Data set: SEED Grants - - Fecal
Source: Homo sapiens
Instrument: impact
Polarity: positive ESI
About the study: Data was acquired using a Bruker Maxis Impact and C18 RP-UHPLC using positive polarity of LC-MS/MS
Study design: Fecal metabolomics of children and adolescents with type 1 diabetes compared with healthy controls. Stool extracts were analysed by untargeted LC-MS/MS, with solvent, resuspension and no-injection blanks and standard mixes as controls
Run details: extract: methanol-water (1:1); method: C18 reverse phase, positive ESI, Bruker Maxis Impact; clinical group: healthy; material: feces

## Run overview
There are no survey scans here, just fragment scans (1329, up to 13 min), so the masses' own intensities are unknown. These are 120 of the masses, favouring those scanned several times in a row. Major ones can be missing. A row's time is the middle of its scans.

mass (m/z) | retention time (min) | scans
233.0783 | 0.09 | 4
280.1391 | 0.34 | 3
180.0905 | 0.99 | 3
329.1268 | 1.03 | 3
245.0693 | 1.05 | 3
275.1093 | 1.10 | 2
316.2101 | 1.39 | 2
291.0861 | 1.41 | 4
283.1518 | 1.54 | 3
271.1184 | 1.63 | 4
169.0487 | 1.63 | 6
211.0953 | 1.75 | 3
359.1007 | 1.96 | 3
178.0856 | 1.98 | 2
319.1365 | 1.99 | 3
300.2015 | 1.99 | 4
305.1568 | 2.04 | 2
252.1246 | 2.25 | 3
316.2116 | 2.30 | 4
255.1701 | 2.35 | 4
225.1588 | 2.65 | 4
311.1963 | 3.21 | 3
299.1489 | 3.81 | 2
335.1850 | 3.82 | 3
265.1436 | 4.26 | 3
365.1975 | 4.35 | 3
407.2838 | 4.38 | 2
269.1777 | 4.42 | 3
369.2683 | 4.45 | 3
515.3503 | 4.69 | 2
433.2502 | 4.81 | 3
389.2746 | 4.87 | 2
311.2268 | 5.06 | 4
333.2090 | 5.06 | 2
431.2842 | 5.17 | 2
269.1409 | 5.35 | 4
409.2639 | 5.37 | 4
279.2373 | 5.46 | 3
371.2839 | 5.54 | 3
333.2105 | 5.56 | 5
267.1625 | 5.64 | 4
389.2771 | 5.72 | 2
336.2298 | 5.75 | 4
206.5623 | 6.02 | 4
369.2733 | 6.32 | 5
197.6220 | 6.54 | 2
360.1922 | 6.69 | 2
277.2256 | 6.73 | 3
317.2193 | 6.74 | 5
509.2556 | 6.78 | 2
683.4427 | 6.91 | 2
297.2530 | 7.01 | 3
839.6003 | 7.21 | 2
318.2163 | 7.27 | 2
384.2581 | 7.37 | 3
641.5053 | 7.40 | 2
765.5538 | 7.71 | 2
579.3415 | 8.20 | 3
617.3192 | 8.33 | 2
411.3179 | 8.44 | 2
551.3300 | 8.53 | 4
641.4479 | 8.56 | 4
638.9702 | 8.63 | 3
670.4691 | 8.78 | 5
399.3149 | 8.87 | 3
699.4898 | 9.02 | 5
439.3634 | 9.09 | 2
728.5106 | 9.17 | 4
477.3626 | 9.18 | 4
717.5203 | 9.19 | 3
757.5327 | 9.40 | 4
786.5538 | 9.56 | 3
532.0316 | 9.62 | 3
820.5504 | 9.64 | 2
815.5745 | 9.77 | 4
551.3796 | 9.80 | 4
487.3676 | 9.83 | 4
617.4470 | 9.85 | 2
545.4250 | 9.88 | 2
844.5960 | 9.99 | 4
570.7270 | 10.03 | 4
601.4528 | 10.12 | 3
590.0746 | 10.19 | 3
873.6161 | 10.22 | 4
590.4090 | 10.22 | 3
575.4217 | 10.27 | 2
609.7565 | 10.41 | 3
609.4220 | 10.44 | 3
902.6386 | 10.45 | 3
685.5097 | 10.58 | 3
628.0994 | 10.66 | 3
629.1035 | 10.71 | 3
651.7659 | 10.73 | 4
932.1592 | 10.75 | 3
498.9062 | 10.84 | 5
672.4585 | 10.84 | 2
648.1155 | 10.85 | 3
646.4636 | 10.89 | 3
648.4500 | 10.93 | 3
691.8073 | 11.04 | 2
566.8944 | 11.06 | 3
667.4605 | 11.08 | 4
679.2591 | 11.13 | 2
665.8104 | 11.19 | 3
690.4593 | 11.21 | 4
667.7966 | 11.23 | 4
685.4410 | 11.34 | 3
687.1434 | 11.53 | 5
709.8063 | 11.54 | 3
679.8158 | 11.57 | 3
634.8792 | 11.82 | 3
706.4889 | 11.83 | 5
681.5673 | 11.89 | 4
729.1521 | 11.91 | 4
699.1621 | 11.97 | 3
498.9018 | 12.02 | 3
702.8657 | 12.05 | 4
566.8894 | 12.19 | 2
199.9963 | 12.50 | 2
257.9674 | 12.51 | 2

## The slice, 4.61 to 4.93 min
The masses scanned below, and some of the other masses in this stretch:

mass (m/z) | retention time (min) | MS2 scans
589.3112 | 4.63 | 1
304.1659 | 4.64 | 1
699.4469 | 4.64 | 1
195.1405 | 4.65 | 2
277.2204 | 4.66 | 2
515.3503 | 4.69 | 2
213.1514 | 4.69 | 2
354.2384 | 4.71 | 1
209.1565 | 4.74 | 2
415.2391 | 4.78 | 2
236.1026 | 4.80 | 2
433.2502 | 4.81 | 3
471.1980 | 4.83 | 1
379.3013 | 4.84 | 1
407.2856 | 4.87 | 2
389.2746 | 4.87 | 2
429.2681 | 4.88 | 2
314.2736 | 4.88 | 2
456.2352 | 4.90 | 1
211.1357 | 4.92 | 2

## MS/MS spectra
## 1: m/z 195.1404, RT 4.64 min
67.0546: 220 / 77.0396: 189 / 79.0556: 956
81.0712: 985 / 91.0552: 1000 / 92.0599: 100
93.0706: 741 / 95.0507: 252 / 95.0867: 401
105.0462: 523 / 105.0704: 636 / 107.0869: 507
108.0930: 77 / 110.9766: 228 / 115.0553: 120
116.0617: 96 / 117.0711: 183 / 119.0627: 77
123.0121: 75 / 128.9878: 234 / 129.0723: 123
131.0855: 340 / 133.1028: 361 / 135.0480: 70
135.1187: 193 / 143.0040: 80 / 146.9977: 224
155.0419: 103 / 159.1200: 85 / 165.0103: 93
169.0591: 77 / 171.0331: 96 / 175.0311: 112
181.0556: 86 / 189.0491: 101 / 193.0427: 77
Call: Likely formula C12H20O3 ([M+H-H2O]+, ion C12H19O2+). A better scan would help confirm this. (p = 0.71).
Peak formulas, by exact mass:
- 135.1187 C10H15+ (C2H4O2 lost)
- 133.1028 C10H13+ (C2H6O2 lost)
- 131.0855 C10H11+
- 117.0711 C9H9+
- 115.0553 C9H7+
- 107.0869 C8H11+ (C4H8O2 lost)
- 105.0704 C8H9+ (C4H10O2 lost)
- 95.0867 C7H11+ (C5H8O2 lost)
- 95.0507 C6H7O+ (C6H12O lost)
- 93.0706 C7H9+ (C5H10O2 lost)
- 91.0552 C7H7+ (C5H12O2 lost)
- 81.0712 C6H9+ (C6H10O2 lost)
- 79.0556 C6H7+ (C6H12O2 lost)
- 77.0396 C6H5+ (C6H14O2 lost)
- 67.0546 C5H7+ (C7H12O2 lost)

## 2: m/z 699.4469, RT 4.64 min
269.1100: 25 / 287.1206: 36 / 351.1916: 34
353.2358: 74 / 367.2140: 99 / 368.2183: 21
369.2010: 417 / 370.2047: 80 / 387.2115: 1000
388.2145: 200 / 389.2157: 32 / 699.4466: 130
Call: Candidate ion formulas, none certain: C34H68O12P+ 0.12.

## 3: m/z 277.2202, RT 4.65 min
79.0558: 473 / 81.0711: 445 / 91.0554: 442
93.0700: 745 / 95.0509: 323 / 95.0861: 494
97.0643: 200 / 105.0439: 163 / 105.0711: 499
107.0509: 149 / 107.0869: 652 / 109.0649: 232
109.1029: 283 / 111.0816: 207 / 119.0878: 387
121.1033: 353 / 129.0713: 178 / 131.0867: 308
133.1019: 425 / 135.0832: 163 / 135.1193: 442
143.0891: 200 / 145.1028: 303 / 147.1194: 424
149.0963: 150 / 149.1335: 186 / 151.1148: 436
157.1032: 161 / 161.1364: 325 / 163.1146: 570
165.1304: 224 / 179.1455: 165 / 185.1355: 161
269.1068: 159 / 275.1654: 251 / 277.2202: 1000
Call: Composition C18H29O2+; not identified further. A better scan would help confirm this. (p = 0.98).
Peak formulas, by exact mass:
- 179.1455 C12H19O+ (C6H10O lost)
- 149.1335 C11H17+ (C7H12O2 lost)
- 149.0963 C10H13O+ (C8H16O lost)
- 145.1028 C11H13+ (C7H16O2 lost)
- 133.1019 C10H13+ (C8H16O2 lost)
- 131.0867 C10H11+ (C8H18O2 lost)
- 129.0713 C10H9+
- 121.1033 C9H13+ (C9H16O2 lost)
- 111.0816 C7H11O+ (C11H18O lost)
- 109.1029 C8H13+ (C10H16O2 lost)
- 109.0649 C7H9O+ (C11H20O lost)
- 107.0869 C8H11+ (C10H18O2 lost)
- 107.0509 C7H7O+ (C11H22O lost)
- 105.0711 C8H9+ (C10H20O2 lost)
- 97.0643 C6H9O+ (C12H20O lost)
- 95.0861 C7H11+ (C11H18O2 lost)
- 95.0509 C6H7O+ (C12H22O lost)
- 93.0700 C7H9+ (C11H20O2 lost)
- 91.0554 C7H7+ (C11H22O2 lost)
- 81.0711 C6H9+ (C12H20O2 lost)
- 79.0558 C6H7+ (C12H22O2 lost)

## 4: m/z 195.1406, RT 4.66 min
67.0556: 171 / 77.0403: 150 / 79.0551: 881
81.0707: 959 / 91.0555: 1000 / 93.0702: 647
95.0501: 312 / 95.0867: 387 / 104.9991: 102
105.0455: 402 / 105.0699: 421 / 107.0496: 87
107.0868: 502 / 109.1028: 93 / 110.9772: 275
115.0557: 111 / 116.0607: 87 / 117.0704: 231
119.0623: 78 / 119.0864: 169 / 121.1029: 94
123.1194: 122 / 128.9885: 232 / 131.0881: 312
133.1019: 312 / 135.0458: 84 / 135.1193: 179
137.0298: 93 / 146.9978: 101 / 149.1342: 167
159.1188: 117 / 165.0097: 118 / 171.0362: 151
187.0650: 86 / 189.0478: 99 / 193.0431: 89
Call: Composition C12H19O2+; not identified further. A better scan would help confirm this. (p = 0.94).
Peak formulas, by exact mass:
- 159.1188 C12H15+ (2 H2O lost)
- 149.1342 C11H17+ (CH2O2 lost)
- 133.1019 C10H13+ (C2H6O2 lost)
- 121.1029 C9H13+ (C3H6O2 lost)
- 119.0864 C9H11+ (C3H8O2 lost)
- 117.0704 C9H9+
- 115.0557 C9H7+
- 109.1028 C8H13+ (C4H6O2 lost)
- 107.0868 C8H11+ (C4H8O2 lost)
- 105.0699 C8H9+ (C4H10O2 lost)
- 95.0867 C7H11+ (C5H8O2 lost)
- 95.0501 C6H7O+ (C6H12O lost)
- 93.0702 C7H9+ (C5H10O2 lost)
- 91.0555 C7H7+ (C5H12O2 lost)
- 81.0707 C6H9+ (C6H10O2 lost)
- 79.0551 C6H7+ (C6H12O2 lost)
- 77.0403 C6H5+ (C6H14O2 lost)
- 67.0556 C5H7+ (C7H12O2 lost)

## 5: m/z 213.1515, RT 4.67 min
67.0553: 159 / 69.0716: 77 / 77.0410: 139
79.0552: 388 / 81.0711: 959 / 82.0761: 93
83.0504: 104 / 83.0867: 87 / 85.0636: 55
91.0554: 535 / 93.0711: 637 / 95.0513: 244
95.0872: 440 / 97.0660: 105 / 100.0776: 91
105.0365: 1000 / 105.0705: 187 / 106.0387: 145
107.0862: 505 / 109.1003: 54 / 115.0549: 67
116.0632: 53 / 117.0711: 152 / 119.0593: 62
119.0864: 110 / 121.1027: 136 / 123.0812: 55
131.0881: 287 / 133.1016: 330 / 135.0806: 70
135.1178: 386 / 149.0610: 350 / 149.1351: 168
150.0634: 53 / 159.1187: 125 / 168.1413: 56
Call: Composition C12H21O3+; not identified further. A better scan would help confirm this. (p = 0.97).
Peak formulas, by exact mass:
- 159.1187 C12H15+ (3 H2O lost)
- 135.1178 C10H15+ (C2H6O3 lost)
- 135.0806 C9H11O+
- 133.1016 C10H13+
- 123.0812 C8H11O+ (C4H10O2 lost)
- 121.1027 C9H13+ (C3H8O3 lost)
- 119.0864 C9H11+
- 117.0711 C9H9+
- 115.0549 C9H7+
- 109.1003 C8H13+ (C4H8O3 lost)
- 107.0862 C8H11+ (C4H10O3 lost)
- 105.0705 C8H9+
- 97.0660 C6H9O+ (C6H12O2 lost)
- 95.0872 C7H11+ (C5H10O3 lost)
- 93.0711 C7H9+ (C5H12O3 lost)
- 91.0554 C7H7+
- 85.0636 C5H9O+ (C7H12O2 lost)
- 83.0867 C6H11+ (C6H10O3 lost)
- 83.0504 C5H7O+ (C7H14O2 lost)
- 81.0711 C6H9+ (C6H12O3 lost)
- 79.0552 C6H7+ (C6H14O3 lost)
- 69.0716 C5H9+ (C7H12O3 lost)
- 67.0553 C5H7+ (C7H14O3 lost)

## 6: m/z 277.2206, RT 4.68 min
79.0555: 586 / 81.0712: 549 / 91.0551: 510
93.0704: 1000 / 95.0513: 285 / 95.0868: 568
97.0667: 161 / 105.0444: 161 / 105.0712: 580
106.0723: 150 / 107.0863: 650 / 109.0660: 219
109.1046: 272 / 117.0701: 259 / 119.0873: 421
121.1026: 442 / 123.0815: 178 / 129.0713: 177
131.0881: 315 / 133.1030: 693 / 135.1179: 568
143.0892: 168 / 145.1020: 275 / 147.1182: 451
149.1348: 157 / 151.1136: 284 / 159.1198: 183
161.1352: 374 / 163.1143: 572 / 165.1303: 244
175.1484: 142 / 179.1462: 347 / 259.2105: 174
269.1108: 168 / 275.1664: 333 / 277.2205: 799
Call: Losses from the precursor: H2O to 259.2105. Fragments with one fitting formula: 135.1179 C10H15+, 121.1026 C9H13+, 97.0667 C6H9O+, 95.0868 C7H11+, 81.0712 C6H9+, 79.0555 C6H7+.

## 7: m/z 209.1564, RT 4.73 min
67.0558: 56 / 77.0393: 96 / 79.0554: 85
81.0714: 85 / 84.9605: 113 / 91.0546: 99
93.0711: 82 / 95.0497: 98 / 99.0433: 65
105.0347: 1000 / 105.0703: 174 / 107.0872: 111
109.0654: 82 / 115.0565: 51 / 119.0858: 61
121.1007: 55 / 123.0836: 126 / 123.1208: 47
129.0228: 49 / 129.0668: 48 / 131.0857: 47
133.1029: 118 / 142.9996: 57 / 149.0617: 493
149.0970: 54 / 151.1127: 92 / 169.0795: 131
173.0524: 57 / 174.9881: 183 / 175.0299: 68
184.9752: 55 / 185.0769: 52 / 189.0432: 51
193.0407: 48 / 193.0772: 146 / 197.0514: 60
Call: Composition C13H21O2+; not identified further. A better scan would help confirm this. (p = 0.95).
Peak formulas, by exact mass:
- 151.1127 C10H15O+ (C3H6O lost)
- 149.0970 C10H13O+ (C3H8O lost)
- 133.1029 C10H13+ (C3H8O2 lost)
- 131.0857 C10H11+
- 121.1007 C9H13+ (C4H8O2 lost)
- 119.0858 C9H11+ (C4H10O2 lost)
- 109.0654 C7H9O+ (C6H12O lost)
- 107.0872 C8H11+ (C5H10O2 lost)
- 105.0703 C8H9+ (C5H12O2 lost)
- 105.0347 C7H5O+
- 99.0433 C5H7O2+ (C8H14 lost)
- 95.0497 C6H7O+ (C7H14O lost)
- 93.0711 C7H9+ (C6H12O2 lost)
- 91.0546 C7H7+ (C6H14O2 lost)
- 81.0714 C6H9+ (C7H12O2 lost)
- 79.0554 C6H7+ (C7H14O2 lost)
- 77.0393 C6H5+ (C7H16O2 lost)
- 67.0558 C5H7+ (C8H14O2 lost)

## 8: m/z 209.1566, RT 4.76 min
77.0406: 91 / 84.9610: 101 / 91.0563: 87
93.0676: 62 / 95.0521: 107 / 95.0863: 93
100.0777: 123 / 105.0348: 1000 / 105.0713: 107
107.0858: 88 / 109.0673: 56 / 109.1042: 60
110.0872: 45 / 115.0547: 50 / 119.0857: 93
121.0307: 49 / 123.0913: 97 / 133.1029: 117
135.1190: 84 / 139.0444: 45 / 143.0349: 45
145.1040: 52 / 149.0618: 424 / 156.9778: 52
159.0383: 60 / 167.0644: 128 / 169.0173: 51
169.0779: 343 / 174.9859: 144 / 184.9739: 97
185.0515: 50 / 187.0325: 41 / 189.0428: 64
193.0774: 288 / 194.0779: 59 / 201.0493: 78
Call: Best ion formula, uncertain: C13H21O2+. A better scan would help confirm this. Much of the strong signal is not assigned to this ion.

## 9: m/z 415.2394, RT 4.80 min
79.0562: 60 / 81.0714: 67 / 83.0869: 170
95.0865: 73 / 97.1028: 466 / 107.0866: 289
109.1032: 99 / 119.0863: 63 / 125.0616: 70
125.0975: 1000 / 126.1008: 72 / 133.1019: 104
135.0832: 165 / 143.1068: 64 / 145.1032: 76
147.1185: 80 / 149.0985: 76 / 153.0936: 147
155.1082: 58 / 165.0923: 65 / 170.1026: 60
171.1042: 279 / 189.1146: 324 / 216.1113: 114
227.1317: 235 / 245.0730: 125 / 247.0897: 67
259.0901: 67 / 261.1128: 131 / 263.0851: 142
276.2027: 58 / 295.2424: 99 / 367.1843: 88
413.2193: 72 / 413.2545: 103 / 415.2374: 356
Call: Fragments with one fitting formula: 125.0616 C7H9O2+, 119.0863 C9H11+, 109.1032 C8H13+, 107.0866 C8H11+, 97.1028 C7H13+, 95.0865 C7H11+, 83.0869 C6H11+, 81.0714 C6H9+, 79.0562 C6H7+.

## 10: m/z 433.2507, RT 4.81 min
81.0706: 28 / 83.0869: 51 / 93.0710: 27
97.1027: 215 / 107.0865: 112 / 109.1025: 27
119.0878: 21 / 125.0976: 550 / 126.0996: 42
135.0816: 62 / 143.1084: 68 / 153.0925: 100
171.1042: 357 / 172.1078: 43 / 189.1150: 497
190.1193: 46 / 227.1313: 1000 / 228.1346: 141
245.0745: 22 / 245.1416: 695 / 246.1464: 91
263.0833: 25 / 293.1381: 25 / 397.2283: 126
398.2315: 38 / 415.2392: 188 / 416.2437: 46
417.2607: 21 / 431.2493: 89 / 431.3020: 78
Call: Losses from the precursor: H2O to 415.2392, 2 H2O to 397.2283. Fragments with one fitting formula: 107.0865 C8H11+, 97.1027 C7H13+, 83.0869 C6H11+.

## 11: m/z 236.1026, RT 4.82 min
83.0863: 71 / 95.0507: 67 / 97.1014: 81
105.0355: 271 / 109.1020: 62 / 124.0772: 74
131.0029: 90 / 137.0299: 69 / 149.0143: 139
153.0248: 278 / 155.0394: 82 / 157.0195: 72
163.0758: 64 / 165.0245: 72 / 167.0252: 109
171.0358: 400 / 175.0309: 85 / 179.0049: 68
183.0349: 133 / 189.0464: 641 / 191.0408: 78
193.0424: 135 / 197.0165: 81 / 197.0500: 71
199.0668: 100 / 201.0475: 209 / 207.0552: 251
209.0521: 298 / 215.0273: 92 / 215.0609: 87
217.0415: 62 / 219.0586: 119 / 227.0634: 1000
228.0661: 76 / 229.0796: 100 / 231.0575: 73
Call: Fragments with one fitting formula: 109.1020 C8H13+, 97.1014 C7H13+, 83.0863 C6H11+.

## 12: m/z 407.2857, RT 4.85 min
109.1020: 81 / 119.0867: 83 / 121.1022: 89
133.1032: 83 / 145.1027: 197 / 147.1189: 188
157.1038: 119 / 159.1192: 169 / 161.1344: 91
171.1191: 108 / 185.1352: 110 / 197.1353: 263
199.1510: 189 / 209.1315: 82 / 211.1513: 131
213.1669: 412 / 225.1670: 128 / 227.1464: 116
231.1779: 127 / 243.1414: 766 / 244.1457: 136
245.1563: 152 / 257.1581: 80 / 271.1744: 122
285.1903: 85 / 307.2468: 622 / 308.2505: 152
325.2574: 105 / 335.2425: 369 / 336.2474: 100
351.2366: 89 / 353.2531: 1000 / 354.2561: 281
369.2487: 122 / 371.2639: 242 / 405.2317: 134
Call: Losses from the precursor: 2 H2O to 371.2639, 3 H2O to 353.2531. Fragments with one fitting formula: 121.1022 C9H13+, 109.1020 C8H13+.

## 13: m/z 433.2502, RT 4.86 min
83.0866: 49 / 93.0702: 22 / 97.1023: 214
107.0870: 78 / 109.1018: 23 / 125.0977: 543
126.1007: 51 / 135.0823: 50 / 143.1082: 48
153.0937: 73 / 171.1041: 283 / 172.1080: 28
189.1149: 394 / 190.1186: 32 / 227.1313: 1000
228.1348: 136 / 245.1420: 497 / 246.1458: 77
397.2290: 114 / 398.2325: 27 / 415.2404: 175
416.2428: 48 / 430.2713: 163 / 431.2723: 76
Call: Losses from the precursor: H2O to 415.2404, 2 H2O to 397.2290. Fragments with one fitting formula: 107.0870 C8H11+, 97.1023 C7H13+.

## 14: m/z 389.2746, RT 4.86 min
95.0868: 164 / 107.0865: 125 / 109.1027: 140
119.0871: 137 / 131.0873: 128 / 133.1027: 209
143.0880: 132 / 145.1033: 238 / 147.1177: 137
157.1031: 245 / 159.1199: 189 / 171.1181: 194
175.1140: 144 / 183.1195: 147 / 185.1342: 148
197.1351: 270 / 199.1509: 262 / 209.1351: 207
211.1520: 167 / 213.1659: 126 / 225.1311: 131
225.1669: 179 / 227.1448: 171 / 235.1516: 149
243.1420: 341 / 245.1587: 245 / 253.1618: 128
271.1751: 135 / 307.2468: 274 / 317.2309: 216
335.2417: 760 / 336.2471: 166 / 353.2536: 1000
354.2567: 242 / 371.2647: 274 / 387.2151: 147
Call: Candidate ion formulas, none certain: C21H41O4S+ 0.19. Losses from the precursor: H2O to 371.2647, 2 H2O to 353.2536, 3 H2O to 335.2417. Fragments with one fitting formula: 109.1027 C8H13+, 107.0865 C8H11+, 95.0868 C7H11+.

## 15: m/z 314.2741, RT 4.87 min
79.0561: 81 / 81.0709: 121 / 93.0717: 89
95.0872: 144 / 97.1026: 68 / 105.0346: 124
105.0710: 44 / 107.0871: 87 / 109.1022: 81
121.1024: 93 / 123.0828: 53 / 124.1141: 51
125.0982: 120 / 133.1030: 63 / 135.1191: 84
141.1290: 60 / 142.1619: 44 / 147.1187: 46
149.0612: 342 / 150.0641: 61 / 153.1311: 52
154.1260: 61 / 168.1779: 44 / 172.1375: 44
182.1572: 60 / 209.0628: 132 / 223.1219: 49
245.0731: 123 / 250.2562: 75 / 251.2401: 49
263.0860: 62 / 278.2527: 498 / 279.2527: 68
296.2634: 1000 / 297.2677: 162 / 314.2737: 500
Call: Losses from the precursor: H2O to 296.2634, 2 H2O to 278.2527. Fragments with one fitting formula: 125.0982 C8H13O+, 124.1141 C8H14N+, 109.1022 C8H13+, 107.0871 C8H11+, 97.1026 C7H13+, 95.0872 C7H11+, 93.0717 C7H9+, 81.0709 C6H9+, 79.0561 C6H7+.

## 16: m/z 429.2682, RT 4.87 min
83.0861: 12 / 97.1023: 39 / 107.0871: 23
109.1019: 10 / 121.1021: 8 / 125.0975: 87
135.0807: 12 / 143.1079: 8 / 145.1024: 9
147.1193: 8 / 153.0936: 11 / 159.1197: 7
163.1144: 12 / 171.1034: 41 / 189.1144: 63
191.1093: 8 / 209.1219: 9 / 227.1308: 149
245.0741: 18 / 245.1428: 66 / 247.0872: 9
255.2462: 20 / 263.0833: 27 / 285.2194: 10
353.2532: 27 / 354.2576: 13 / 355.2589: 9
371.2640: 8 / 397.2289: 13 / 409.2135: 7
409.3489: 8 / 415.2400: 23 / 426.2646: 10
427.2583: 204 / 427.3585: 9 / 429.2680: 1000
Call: Fragments with one fitting formula: 107.0871 C8H11+, 97.1023 C7H13+, 83.0861 C6H11+.

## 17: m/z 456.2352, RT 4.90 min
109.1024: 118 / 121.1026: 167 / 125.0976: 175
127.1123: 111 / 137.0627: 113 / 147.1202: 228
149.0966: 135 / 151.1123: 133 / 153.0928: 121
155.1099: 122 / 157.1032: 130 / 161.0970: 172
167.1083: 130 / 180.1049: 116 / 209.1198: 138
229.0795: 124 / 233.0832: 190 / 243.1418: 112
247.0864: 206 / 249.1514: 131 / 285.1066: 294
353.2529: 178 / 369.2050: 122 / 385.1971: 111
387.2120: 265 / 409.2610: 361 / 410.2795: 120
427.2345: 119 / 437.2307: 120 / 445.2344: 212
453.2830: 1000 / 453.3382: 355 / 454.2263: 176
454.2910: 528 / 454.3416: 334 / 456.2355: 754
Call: Fragments with one fitting formula: 121.1026 C9H13+, 109.1024 C8H13+.

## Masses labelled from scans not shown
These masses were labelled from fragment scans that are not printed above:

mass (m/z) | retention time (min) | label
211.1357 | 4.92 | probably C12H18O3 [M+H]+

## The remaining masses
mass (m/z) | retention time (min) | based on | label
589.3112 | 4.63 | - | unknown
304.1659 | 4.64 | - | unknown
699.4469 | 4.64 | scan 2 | unknown
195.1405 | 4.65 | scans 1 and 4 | probably C12H20O3 [M+H-H2O]+
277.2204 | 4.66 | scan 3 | probably C18H29O2+
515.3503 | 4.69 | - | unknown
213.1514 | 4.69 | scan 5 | probably C12H21O3+
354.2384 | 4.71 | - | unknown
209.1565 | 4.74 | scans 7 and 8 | probably C13H21O2+
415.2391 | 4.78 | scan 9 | unknown
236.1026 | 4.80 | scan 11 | unknown
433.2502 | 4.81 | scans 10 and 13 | unknown
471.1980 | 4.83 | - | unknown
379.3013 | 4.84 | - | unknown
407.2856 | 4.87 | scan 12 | unknown
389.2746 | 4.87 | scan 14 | unknown
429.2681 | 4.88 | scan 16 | unknown
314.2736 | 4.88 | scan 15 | unknown
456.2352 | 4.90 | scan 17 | unknown